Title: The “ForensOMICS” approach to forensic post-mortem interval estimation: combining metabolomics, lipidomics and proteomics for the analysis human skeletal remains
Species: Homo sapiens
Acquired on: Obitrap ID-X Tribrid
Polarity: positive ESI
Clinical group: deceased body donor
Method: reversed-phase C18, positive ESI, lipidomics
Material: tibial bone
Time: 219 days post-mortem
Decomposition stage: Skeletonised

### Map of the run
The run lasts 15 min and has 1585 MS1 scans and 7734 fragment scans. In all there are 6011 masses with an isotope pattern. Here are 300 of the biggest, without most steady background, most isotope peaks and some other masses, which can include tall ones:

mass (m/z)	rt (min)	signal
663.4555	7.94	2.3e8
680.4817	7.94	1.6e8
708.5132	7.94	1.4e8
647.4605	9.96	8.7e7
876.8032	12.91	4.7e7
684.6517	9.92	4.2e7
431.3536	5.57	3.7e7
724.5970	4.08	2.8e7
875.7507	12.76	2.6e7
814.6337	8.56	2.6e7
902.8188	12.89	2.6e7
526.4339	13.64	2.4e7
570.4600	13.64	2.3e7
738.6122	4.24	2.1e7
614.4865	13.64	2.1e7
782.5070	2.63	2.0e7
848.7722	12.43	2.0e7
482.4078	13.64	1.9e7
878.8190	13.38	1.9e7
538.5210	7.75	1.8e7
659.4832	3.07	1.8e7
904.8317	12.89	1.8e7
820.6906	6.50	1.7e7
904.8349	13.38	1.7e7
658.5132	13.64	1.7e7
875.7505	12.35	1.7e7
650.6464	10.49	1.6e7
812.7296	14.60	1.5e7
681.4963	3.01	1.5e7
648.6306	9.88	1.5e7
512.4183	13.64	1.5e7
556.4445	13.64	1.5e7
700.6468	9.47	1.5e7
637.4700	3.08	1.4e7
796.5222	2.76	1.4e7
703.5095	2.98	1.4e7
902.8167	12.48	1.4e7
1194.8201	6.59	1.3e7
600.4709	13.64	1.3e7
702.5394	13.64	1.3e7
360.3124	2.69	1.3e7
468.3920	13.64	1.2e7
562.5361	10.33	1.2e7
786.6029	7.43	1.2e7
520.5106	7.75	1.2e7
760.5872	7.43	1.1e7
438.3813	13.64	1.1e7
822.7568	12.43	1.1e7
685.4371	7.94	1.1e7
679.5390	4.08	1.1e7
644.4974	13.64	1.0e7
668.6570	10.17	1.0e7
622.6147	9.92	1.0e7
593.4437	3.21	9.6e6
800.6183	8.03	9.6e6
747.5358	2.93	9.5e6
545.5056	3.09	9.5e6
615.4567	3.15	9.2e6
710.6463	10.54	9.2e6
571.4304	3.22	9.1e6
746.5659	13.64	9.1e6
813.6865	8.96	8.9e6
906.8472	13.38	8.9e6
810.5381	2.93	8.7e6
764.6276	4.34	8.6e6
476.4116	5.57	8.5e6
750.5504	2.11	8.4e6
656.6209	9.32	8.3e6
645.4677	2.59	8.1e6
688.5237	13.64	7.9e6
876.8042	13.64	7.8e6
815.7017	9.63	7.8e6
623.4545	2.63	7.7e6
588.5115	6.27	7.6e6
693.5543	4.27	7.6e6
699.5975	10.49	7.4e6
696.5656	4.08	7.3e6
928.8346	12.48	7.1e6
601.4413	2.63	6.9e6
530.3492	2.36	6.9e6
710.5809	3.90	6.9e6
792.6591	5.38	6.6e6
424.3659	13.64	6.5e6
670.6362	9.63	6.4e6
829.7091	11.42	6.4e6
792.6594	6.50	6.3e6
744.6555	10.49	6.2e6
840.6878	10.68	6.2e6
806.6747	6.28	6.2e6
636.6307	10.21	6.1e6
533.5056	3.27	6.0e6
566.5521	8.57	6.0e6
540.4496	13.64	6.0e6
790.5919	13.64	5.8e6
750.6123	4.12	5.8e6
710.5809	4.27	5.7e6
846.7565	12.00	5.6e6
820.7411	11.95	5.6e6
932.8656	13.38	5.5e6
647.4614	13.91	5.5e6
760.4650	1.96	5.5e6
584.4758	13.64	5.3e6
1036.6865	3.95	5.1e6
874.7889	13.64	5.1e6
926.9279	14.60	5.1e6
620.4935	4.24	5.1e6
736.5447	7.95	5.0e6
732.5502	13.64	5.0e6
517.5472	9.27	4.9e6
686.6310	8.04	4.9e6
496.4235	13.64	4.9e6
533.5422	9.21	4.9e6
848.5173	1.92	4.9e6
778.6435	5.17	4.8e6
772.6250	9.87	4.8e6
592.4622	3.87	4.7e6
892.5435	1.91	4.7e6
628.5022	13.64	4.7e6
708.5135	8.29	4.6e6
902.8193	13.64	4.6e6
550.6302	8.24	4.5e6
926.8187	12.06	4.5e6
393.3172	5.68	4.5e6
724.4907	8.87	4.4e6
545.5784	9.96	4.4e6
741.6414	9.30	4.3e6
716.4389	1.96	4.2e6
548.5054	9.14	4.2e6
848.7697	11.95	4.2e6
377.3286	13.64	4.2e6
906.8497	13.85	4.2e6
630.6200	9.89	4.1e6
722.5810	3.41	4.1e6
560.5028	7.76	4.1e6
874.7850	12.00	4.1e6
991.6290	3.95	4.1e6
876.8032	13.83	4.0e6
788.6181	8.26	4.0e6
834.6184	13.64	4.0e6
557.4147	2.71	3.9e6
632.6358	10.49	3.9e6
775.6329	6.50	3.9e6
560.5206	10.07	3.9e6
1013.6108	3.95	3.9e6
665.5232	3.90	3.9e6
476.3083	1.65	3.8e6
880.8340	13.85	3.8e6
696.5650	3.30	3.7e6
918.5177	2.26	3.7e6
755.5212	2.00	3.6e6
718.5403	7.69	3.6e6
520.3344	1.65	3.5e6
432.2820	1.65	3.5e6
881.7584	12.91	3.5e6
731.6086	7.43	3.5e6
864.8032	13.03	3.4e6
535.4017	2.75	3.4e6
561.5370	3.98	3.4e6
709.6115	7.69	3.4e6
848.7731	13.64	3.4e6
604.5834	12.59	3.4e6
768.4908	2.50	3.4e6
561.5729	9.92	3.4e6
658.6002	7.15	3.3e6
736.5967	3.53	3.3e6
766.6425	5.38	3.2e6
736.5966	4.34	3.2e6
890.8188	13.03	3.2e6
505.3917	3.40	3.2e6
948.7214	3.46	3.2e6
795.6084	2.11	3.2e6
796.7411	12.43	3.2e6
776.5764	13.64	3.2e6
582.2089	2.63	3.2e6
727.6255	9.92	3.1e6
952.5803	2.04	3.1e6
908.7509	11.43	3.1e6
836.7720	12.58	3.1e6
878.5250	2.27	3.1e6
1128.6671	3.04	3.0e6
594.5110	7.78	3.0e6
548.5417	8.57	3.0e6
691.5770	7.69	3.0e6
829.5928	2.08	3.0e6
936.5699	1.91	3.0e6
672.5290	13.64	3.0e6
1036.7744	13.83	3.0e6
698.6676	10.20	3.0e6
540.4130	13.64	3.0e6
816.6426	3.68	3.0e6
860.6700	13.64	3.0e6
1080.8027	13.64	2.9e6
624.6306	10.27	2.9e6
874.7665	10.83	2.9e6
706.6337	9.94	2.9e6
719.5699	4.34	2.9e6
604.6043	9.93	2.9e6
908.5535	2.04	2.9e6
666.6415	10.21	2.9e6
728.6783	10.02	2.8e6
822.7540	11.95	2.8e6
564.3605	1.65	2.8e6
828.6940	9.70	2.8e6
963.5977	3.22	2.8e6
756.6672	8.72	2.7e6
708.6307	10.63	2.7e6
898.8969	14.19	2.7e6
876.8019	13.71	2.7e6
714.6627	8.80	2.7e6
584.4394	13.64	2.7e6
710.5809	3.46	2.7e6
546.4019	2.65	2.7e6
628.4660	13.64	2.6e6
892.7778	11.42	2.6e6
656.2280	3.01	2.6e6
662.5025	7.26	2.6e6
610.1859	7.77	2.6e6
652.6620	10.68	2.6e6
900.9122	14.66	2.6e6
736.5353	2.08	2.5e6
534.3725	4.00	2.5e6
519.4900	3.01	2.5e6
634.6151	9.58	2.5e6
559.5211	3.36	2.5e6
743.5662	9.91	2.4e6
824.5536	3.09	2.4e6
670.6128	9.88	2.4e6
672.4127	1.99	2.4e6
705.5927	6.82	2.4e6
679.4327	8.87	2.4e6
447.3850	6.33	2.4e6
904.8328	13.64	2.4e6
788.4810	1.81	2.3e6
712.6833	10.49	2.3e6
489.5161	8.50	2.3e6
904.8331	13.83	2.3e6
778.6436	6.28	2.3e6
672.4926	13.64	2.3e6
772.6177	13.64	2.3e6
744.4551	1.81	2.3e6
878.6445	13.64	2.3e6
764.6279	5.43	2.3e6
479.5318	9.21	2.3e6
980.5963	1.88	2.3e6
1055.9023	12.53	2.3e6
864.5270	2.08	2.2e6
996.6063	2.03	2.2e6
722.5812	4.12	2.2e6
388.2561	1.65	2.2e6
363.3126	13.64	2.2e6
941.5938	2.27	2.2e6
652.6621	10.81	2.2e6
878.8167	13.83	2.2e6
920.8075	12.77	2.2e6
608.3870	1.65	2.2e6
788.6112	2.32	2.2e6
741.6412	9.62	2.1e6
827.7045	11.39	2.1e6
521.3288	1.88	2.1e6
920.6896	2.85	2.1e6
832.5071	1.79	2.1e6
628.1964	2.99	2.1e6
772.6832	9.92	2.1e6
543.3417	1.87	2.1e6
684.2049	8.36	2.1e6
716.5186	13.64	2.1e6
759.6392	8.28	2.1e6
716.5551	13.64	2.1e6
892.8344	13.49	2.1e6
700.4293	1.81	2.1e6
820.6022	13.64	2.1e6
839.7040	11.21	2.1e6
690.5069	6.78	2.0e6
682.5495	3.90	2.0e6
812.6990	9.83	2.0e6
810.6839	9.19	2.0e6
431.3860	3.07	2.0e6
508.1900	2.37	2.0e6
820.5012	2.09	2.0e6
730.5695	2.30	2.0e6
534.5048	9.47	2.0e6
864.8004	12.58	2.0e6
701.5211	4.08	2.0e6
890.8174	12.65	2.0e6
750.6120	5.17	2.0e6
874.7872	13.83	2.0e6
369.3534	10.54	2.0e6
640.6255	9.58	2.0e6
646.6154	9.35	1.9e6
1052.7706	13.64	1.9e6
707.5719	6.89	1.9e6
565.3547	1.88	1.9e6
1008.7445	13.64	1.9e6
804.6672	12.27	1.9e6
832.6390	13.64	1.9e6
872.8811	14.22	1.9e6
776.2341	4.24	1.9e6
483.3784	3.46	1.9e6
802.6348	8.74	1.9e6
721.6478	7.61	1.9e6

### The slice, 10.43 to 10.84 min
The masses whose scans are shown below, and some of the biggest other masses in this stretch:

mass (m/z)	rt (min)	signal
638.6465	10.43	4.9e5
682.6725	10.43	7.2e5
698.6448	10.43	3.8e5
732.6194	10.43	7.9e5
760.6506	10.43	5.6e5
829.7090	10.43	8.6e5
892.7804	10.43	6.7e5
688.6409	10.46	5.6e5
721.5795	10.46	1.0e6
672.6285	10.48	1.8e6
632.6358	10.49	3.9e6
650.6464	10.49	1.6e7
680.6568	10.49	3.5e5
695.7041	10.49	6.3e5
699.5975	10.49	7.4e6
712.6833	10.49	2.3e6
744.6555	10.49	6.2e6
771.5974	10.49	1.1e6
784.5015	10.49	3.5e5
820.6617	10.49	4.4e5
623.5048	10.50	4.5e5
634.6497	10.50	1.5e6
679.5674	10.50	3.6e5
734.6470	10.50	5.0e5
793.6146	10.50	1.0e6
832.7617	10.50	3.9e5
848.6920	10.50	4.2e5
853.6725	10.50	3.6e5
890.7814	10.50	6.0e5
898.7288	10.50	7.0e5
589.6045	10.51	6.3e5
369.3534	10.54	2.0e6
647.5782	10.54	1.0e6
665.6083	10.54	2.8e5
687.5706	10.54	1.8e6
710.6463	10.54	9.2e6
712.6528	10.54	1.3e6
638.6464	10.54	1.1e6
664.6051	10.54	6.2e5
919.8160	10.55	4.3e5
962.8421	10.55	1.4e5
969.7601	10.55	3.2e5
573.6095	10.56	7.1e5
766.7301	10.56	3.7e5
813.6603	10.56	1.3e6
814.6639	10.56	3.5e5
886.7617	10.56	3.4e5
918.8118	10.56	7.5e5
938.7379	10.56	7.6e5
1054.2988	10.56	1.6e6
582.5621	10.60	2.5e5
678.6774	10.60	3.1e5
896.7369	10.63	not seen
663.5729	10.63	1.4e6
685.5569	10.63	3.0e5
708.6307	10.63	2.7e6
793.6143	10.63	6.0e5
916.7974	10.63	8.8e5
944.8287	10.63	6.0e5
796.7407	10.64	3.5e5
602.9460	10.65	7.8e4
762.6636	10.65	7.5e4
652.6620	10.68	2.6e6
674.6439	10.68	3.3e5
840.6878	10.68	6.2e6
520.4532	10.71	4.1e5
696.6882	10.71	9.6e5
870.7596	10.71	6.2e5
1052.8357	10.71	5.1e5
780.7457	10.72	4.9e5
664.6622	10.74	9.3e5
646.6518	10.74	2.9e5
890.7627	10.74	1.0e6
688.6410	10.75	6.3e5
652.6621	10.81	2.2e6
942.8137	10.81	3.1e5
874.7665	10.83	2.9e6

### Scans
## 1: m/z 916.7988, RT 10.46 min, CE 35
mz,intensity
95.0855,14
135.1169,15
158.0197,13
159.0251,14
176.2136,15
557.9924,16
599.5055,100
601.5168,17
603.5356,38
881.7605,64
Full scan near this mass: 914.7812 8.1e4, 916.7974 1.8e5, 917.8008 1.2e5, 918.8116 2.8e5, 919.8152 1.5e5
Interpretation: Best ion formula, uncertain: C57H106NO7+.
Assigned peaks:
  m/z 95.0855 C7H11+
  m/z 135.1169 C10H15+
  m/z 599.5055 C39H67O4+
  m/z 603.5356 C39H71O4+
  m/z 881.7605 C57H101O6+

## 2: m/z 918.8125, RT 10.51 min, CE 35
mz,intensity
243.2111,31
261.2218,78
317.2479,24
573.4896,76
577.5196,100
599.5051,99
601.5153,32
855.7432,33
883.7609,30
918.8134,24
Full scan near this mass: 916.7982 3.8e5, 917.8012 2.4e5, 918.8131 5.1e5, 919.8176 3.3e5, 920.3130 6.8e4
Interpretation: Likely formula C57H104O7 ([M+NH4]+, ion C57H108NO7+). (p = 0.84).
Assigned peaks:
  m/z 243.2111 C18H27+
  m/z 261.2218 C18H29O+
  m/z 317.2479 C21H33O2+
  m/z 573.4896 C37H65O4+
  m/z 577.5196 C37H69O4+
  m/z 855.7432 C55H99O6+
  m/z 918.8134 C57H108NO7+ (precursor)

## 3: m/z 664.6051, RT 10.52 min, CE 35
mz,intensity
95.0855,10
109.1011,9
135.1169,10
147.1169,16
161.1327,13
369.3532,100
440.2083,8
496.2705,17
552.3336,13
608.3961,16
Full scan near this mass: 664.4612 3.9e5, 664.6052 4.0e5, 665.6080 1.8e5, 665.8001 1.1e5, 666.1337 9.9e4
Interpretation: Tentative: CE 18:3 (C45H74O2, [M+NH4]+). The chain is known only by its carbons and double bonds.
Assigned peaks:
  m/z 95.0855 C7H11+
  m/z 109.1011 C8H13+
  m/z 135.1169 C10H15+
  m/z 147.1169 C11H15+
  m/z 161.1327 C12H17+
  m/z 369.3532 C27H45+

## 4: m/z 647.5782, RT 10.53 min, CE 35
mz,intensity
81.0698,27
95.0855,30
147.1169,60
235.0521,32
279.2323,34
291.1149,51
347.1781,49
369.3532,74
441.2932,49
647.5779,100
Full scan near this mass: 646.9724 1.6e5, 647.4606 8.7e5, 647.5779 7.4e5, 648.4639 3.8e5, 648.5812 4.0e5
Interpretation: Appears at about the same time as scan 3, and together they fit one molecule, C45H74O2, as [M+NH4]+ there and [M+H]+ here. Likely the lipid CE 18:3 (C45H74O2, [M+H]+). This scan alone may not settle the call. (p = 0.72) The spectrum may be mixed.
Assigned peaks:
  m/z 81.0698 C6H9+
  m/z 95.0855 C7H11+
  m/z 147.1169 C11H15+
  m/z 279.2323 C18H31O2+
  m/z 369.3532 C27H45+
  m/z 647.5779 C45H75O2+ (precursor)

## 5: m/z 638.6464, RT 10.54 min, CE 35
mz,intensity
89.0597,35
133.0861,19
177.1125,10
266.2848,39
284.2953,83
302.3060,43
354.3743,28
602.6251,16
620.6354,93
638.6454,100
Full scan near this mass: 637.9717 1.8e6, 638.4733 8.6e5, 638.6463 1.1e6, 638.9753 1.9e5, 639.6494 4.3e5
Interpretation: Likely the lipid Cer 41:0;O2 (C41H83NO3, [M+H]+). (p = 0.78).
Assigned peaks:
  m/z 266.2848 C18H36N+
  m/z 284.2953 C18H38NO+
  m/z 302.3060 C18H40NO2+
  m/z 354.3743 C23H48NO+
  m/z 602.6251 C41H80NO+
  m/z 620.6354 C41H82NO2+
  m/z 638.6454 C41H84NO3+ (precursor)

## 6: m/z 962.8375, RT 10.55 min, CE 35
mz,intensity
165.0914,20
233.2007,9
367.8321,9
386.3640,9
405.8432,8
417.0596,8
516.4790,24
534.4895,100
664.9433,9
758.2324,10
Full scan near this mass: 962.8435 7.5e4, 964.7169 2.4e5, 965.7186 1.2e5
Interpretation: Best ion formula, uncertain: C59H112NO8+. This scan alone may not settle the call. (p = 0.70).
Assigned peaks:
  m/z 165.0914 C10H13O2+
  m/z 386.3640 C23H48NO3+
  m/z 516.4790 C34H62NO2+
  m/z 534.4895 C34H64NO3+

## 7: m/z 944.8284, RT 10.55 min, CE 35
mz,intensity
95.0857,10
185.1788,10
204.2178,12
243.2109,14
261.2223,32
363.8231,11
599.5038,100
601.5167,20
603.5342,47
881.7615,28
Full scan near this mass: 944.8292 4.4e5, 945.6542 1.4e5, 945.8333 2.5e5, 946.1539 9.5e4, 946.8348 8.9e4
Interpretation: Likely formula C59H106O7 ([M+NH4]+, ion C59H110NO7+). (p = 0.87).
Assigned peaks:
  m/z 95.0857 C7H11+
  m/z 243.2109 C18H27+
  m/z 261.2223 C18H29O+
  m/z 599.5038 C39H67O4+
  m/z 603.5342 C39H71O4+
  m/z 881.7615 C57H101O6+

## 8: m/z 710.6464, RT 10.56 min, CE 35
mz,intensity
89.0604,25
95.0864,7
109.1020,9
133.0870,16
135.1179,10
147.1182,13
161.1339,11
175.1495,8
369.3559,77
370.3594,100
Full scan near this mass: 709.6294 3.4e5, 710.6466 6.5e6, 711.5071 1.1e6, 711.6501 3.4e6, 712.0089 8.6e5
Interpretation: Best ion formula, uncertain: C47H84NO3+. (p = 0.53).
Assigned peaks:
  m/z 95.0864 C7H11+
  m/z 109.1020 C8H13+
  m/z 135.1179 C10H15+
  m/z 370.3594 C27H46+•

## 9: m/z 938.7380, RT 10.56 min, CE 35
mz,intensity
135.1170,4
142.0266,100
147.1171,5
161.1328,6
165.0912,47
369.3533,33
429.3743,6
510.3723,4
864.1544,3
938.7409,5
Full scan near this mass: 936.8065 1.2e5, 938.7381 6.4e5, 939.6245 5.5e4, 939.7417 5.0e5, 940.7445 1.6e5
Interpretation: By mass alone: 165.0912 C10H13O2+, 161.1328 C12H17+.

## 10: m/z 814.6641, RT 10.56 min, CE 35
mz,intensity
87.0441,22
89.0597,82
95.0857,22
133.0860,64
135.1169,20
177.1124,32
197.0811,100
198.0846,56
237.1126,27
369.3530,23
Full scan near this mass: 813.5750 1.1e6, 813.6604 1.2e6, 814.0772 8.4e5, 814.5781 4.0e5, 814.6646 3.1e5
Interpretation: By mass alone: 135.1169 C10H15+, 95.0857 C7H11+, 89.0597 C4H9O2+, 87.0441 C4H7O2+. Possible markers: 89.0597 (polyethylene glycol unit). The spectrum may be mixed.

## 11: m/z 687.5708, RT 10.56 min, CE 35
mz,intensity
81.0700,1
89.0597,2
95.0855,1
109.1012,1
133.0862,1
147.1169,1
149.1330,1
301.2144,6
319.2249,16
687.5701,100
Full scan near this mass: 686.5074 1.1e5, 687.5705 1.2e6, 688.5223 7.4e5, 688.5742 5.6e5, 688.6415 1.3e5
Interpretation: Likely formula C45H76O3 ([M+Na]+, ion C45H76NaO3+). (p = 0.70).
Assigned peaks:
  m/z 81.0700 C6H9+
  m/z 95.0855 C7H11+
  m/z 109.1012 C8H13+
  m/z 147.1169 C11H15+
  m/z 149.1330 C11H17+
  m/z 301.2144 C18H30NaO2+
  m/z 319.2249 C18H32NaO3+
  m/z 687.5701 C45H76NaO3+ (precursor)

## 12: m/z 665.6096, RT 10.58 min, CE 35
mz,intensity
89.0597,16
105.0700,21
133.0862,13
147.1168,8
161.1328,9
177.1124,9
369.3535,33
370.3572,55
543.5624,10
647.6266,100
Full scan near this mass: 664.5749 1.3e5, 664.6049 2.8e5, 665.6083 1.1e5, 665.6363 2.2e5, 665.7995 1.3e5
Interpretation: Best ion formula, uncertain: C45H78NO2+. What was isolated is the M+1 isotope of that ion. The spectrum may be mixed.

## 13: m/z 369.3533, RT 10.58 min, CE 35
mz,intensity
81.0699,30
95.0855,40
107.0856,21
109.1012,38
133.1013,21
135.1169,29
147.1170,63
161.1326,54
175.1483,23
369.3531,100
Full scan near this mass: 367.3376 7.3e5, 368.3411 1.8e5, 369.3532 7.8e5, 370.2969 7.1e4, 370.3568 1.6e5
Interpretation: Ion formula C27H45+; adduct and structure open. (p = 1.00).
Assigned peaks:
  m/z 81.0699 C6H9+
  m/z 95.0855 C7H11+
  m/z 107.0856 C8H11+
  m/z 109.1012 C8H13+
  m/z 135.1169 C10H15+
  m/z 147.1170 C11H15+
  m/z 161.1326 C12H17+
  m/z 175.1483 C13H19+
  m/z 369.3531 C27H45+ (precursor)

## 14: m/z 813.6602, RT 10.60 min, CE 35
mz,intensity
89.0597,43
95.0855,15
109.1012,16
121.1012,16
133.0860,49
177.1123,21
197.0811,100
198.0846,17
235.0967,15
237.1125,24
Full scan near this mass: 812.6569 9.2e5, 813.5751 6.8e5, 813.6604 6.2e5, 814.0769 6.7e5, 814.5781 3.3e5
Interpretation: By mass alone: 121.1012 C9H13+, 109.1012 C8H13+, 95.0855 C7H11+, 89.0597 C4H9O2+. Possible markers: 89.0597 (polyethylene glycol unit). The spectrum may be mixed.

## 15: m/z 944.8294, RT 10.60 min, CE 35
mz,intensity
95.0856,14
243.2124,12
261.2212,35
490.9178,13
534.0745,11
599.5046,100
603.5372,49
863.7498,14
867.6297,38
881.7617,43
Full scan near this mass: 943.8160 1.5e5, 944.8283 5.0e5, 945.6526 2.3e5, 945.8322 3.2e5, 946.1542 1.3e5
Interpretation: Likely formula C59H106O7 ([M+NH4]+, ion C59H110NO7+). (p = 0.87).
Assigned peaks:
  m/z 95.0856 C7H11+
  m/z 261.2212 C18H29O+
  m/z 599.5046 C39H67O4+
  m/z 603.5372 C39H71O4+
  m/z 863.7498 C57H99O5+
  m/z 881.7617 C57H101O6+

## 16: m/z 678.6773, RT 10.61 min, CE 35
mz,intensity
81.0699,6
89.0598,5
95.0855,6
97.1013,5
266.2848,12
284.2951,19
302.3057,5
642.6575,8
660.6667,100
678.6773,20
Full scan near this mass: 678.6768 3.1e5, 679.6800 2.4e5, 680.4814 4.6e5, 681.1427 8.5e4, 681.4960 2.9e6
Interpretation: Ion formula C44H88NO3+; adduct and structure open. (p = 1.00).
Assigned peaks:
  m/z 81.0699 C6H9+
  m/z 95.0855 C7H11+
  m/z 97.1013 C7H13+
  m/z 266.2848 C18H36N+
  m/z 284.2951 C18H38NO+
  m/z 302.3057 C18H40NO2+
  m/z 642.6575 C44H84NO+
  m/z 660.6667 C44H86NO2+
  m/z 678.6773 C44H88NO3+ (precursor)

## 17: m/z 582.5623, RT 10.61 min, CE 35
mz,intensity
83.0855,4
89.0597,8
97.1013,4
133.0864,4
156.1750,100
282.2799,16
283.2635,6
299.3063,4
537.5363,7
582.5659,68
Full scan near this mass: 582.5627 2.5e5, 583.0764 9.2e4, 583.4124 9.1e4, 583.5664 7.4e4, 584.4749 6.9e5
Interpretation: Candidate ion formulas, none certain: C40H72NO+ 0.60. Assuming C40H72NO+: peaks explained: 282.2799 C18H36NO+, 156.1750 C10H22N+, 97.1013 C7H13+, 83.0855 C6H11+.

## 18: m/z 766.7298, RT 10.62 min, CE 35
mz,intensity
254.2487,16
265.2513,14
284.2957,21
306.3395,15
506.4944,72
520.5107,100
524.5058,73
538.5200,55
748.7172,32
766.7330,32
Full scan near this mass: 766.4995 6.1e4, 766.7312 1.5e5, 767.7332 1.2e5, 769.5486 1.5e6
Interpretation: Likely formula C48H95NO5 ([M+H]+, ion C48H96NO5+). (p = 0.95).
Assigned peaks:
  m/z 254.2487 C16H32NO+
  m/z 284.2957 C18H38NO+
  m/z 506.4944 C33H64NO2+
  m/z 520.5107 C34H66NO2+
  m/z 524.5058 C33H66NO3+
  m/z 538.5200 C34H68NO3+
  m/z 748.7172 C48H94NO4+
  m/z 766.7330 C48H96NO5+ (precursor)

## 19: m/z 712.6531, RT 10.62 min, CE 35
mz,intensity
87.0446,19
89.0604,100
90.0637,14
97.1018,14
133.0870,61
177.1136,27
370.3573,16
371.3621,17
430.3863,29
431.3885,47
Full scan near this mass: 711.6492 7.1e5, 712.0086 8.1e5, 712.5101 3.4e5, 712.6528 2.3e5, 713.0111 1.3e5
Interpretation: Tentatively the lipid CE 20:2;O (C47H80O3, [M+NH4]+). What was isolated is the M+2 isotope of that ion. (p = 0.55) The spectrum may be mixed.

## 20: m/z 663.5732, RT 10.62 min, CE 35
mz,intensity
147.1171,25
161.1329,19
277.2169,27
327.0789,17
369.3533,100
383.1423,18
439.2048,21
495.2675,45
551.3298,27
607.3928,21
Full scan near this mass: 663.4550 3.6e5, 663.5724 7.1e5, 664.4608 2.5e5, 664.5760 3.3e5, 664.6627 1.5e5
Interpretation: Likely formula C45H74O3 ([M+H]+, ion C45H75O3+). (p = 0.92).
Ranked candidates for C45H74O3 [M+H]+:
  CCCCCCCc1ccc(CCCCCCC(=O)OC2CCC3(C)C(=CCC4C3CCC3(C)C(C(C)CCCC(C)C)CCC43)C2)o1: 10%
  CCCCCc1ccc(CCCCCCCCC(=O)OC2CCC3(C)C(=CCC4C3CCC3(C)C(C(C)CCCC(C)C)CCC43)C2)o1: 5%
  CCCCCc1oc(CCCCCCC(=O)OC2CCC3(C)C(=CCC4C3CCC3(C)C(C(C)CCCC(C)C)CCC43)C2)c(C)c1C: 4%
  none of these: 81%
Assigned peaks:
  m/z 147.1171 C11H15+
  m/z 161.1329 C12H17+
  m/z 277.2169 C18H29O2+
  m/z 369.3533 C27H45+

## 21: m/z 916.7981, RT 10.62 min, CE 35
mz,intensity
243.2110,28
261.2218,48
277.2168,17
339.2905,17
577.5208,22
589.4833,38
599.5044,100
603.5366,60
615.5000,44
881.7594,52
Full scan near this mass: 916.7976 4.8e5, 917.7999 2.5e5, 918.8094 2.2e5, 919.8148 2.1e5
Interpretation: Best ion formula, uncertain: C57H106NO7+.
Assigned peaks:
  m/z 243.2110 C18H27+
  m/z 261.2218 C18H29O+
  m/z 277.2168 C18H29O2+
  m/z 339.2905 C21H39O3+
  m/z 577.5208 C37H69O4+
  m/z 589.4833 C37H65O5+
  m/z 599.5044 C39H67O4+
  m/z 603.5366 C39H71O4+
  m/z 615.5000 C39H67O5+
  m/z 881.7594 C57H101O6+

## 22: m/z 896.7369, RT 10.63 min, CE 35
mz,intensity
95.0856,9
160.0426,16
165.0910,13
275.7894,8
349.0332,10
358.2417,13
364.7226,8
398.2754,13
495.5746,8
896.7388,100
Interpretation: By mass alone: 95.0856 C7H11+.

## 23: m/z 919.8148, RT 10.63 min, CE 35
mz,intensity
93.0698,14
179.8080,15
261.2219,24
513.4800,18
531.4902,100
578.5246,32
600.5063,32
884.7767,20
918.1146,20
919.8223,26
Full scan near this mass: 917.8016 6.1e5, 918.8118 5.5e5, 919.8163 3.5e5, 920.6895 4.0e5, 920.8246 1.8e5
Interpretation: Best ion formula, uncertain: C57H108NO7+. What was isolated is the M+1 isotope of that ion.

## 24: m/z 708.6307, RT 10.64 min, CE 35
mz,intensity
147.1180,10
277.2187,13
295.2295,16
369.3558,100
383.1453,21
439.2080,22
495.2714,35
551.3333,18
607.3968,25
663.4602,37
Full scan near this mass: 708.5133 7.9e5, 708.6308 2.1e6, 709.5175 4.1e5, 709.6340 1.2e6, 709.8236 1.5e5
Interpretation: Likely formula C47H78O3 ([M+NH4]+, ion C47H82NO3+). Some main peaks are unassigned, so the spectrum may be mixed.

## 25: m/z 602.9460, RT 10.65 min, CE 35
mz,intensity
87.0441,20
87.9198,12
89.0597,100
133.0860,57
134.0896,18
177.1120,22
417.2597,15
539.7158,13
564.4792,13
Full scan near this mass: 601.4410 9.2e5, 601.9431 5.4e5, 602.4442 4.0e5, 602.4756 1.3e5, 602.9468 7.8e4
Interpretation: By mass alone: 89.0597 C4H9O2+, 87.0441 C4H7O2+. Possible markers: 89.0597 (polyethylene glycol unit). The spectrum may be mixed.

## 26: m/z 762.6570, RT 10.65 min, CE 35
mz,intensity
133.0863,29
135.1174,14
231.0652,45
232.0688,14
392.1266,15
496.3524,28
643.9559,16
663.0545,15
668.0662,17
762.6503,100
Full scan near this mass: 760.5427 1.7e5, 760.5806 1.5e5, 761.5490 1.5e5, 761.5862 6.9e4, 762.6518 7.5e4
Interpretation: By mass alone: 135.1174 C10H15+.

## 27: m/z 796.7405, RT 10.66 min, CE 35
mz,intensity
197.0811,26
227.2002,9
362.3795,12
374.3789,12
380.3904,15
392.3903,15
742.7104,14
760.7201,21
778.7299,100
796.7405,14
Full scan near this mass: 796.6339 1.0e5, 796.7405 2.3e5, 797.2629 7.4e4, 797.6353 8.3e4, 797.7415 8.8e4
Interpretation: Tentatively the lipid Cer 49:1;O5 (C49H97NO6, [M+H]+). (p = 0.56).
Assigned peaks:
  m/z 197.0811 C10H13O4+
  m/z 227.2002 C14H27O2+
  m/z 362.3795 C25H48N+
  m/z 374.3789 C26H48N+
  m/z 380.3904 C25H50NO+
  m/z 392.3903 C26H50NO+
  m/z 742.7104 C49H92NO3+
  m/z 760.7201 C49H94NO4+
  m/z 778.7299 C49H96NO5+
  m/z 796.7405 C49H98NO6+ (precursor)

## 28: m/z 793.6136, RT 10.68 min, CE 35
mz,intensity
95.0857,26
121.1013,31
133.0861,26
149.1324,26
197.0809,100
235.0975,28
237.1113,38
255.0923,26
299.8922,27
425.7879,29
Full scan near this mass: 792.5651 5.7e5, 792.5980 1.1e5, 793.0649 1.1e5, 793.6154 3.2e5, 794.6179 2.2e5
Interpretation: By mass alone: 149.1324 C11H17+, 121.1013 C9H13+, 95.0857 C7H11+.

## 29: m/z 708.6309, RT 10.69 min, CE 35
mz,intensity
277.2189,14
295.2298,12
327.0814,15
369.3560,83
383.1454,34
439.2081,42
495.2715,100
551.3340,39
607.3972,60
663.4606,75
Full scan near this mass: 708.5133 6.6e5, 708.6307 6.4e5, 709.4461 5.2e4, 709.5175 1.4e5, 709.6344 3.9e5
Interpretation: Likely formula C47H78O3 ([M+NH4]+, ion C47H82NO3+). Some main peaks are unassigned, so the spectrum may be mixed. The spectrum may be mixed.

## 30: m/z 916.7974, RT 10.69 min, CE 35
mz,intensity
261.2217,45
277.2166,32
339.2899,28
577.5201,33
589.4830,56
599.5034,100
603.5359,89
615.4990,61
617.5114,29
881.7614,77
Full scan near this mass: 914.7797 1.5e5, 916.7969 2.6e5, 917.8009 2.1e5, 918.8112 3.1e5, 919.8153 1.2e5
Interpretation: Best ion formula, uncertain: C57H106NO7+.
Assigned peaks:
  m/z 261.2217 C18H29O+
  m/z 277.2166 C18H29O2+
  m/z 339.2899 C21H39O3+
  m/z 577.5201 C37H69O4+
  m/z 589.4830 C37H65O5+
  m/z 599.5034 C39H67O4+
  m/z 603.5359 C39H71O4+
  m/z 615.4990 C39H67O5+
  m/z 881.7614 C57H101O6+

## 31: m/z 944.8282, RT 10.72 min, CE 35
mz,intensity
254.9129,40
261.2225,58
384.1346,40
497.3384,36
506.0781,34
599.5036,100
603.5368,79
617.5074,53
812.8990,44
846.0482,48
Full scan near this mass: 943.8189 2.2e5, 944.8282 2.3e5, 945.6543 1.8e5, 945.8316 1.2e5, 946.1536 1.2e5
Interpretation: Best ion formula, uncertain: C59H110NO7+. This scan alone may not settle the call.

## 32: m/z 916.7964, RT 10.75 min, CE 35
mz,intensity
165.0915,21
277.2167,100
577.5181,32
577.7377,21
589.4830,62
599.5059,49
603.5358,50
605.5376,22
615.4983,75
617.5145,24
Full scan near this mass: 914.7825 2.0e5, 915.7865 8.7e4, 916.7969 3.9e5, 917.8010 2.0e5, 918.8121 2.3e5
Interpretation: Best ion formula, uncertain: C57H106NO7+.
Assigned peaks:
  m/z 165.0915 C10H13O2+
  m/z 277.2167 C18H29O2+
  m/z 577.5181 C37H69O4+
  m/z 589.4830 C37H65O5+
  m/z 599.5059 C39H67O4+
  m/z 603.5358 C39H71O4+
  m/z 605.5376 C35H73O7+
  m/z 615.4983 C39H67O5+
  m/z 617.5145 C39H69O5+

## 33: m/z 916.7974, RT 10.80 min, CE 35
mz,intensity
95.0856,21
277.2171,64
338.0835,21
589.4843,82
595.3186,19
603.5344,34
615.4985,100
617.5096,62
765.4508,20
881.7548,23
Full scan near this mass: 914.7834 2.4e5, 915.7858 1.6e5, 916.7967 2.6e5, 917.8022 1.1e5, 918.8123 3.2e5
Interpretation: Best ion formula, uncertain: C57H106NO7+.
Assigned peaks:
  m/z 95.0856 C7H11+
  m/z 277.2171 C18H29O2+
  m/z 589.4843 C37H65O5+
  m/z 603.5344 C39H71O4+
  m/z 615.4985 C39H67O5+

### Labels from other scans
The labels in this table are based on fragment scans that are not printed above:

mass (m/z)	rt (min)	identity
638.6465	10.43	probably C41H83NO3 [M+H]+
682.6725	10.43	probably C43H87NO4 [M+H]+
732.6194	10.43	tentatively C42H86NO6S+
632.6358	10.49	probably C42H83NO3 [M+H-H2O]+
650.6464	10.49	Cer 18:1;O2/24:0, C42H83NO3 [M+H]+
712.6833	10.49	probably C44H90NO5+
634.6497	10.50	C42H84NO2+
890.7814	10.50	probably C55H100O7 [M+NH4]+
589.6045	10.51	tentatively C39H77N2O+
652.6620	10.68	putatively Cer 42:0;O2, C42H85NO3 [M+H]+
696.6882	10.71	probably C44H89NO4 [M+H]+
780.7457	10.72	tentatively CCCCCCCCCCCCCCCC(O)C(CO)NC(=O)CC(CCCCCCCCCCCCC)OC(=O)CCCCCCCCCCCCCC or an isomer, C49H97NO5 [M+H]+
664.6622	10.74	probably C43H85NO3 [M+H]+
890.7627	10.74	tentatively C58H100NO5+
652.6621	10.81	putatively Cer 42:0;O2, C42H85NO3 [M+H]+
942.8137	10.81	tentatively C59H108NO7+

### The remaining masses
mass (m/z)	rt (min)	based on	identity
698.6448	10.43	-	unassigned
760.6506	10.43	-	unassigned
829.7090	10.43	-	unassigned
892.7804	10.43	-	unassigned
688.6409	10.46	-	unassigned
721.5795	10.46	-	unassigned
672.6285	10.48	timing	probably [M+Na]+ of the molecule that gives 650.6464 (Cer 18:1;O2/24:0)
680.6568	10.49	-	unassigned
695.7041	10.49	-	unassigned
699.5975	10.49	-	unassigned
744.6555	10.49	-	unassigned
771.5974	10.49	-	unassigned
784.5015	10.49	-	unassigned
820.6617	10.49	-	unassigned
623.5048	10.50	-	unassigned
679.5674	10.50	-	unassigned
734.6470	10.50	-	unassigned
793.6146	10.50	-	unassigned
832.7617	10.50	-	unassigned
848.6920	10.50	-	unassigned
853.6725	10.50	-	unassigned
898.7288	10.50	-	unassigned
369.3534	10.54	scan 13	C27H45+
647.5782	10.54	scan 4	likely CE 18:3, C45H74O2 [M+H]+ (the spectrum may be mixed)
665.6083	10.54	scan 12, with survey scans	probably an isotope peak of 664.6051
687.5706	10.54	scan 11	probably C45H76O3 [M+Na]+
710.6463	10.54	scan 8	tentatively C47H84NO3+
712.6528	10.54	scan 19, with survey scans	probably an isotope peak of 710.6463
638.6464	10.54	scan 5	likely Cer 41:0;O2, C41H83NO3 [M+H]+
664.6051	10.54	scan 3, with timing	probably [M+NH4]+ of the molecule that gives 647.5782 (likely CE 18:3)
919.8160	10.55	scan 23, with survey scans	probably an isotope peak of 918.8118
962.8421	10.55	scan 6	tentatively C59H112NO8+
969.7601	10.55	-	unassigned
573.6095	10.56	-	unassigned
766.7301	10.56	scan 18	probably C48H95NO5 [M+H]+
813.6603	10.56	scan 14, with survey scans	probably an isotope peak of 812.6570
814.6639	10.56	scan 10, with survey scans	probably an isotope peak of 812.6570
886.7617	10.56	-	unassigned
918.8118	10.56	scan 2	probably C57H104O7 [M+NH4]+
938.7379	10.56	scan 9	unassigned
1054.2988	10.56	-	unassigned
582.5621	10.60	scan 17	unassigned
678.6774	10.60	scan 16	C44H88NO3+
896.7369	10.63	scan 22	unassigned
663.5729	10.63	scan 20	probably C45H74O3 [M+H]+
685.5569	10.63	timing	probably [M+Na]+ of the molecule that gives 663.5729 (C45H74O3)
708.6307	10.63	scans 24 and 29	probably C47H78O3 [M+NH4]+ (the spectrum may be mixed)
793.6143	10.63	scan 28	unassigned
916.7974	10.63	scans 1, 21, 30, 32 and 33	tentatively C57H106NO7+
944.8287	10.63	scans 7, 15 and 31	probably C59H106O7 [M+NH4]+
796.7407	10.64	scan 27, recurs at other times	tentatively Cer 49:1;O5, C49H97NO6 [M+H]+ (perhaps background, or a peak's tail)
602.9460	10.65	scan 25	unassigned
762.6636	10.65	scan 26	unassigned
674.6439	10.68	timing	probably [M+Na]+ of the molecule that gives 652.6620 (putatively Cer 42:0;O2)
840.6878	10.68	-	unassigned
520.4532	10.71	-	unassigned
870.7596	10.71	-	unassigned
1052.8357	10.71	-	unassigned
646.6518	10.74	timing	probably [M+H-H2O]+ of the molecule that gives 664.6622 (C43H85NO3)
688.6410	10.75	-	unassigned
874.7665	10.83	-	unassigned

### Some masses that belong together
- At 10.49 min, 2 masses probably come from one molecule, Cer 18:1;O2/24:0 (C42H83NO3): 650.6464 [M+H]+ and 672.6285 [M+Na]+.
- At 10.54 min, 2 masses probably come from one molecule, likely CE 18:3 (C45H74O2): 647.5782 [M+H]+ and 664.6051 [M+NH4]+.
- At 10.63 min, 2 masses probably come from one molecule, C45H74O3: 663.5729 [M+H]+ and 685.5569 [M+Na]+.
- At 10.68 min, 2 masses probably come from one molecule, putatively Cer 42:0;O2 (C42H85NO3): 652.6620 [M+H]+ and 674.6439 [M+Na]+.
- At 10.74 min, 2 masses probably come from one molecule, C43H85NO3: 664.6622 [M+H]+ and 646.6518 [M+H-H2O]+.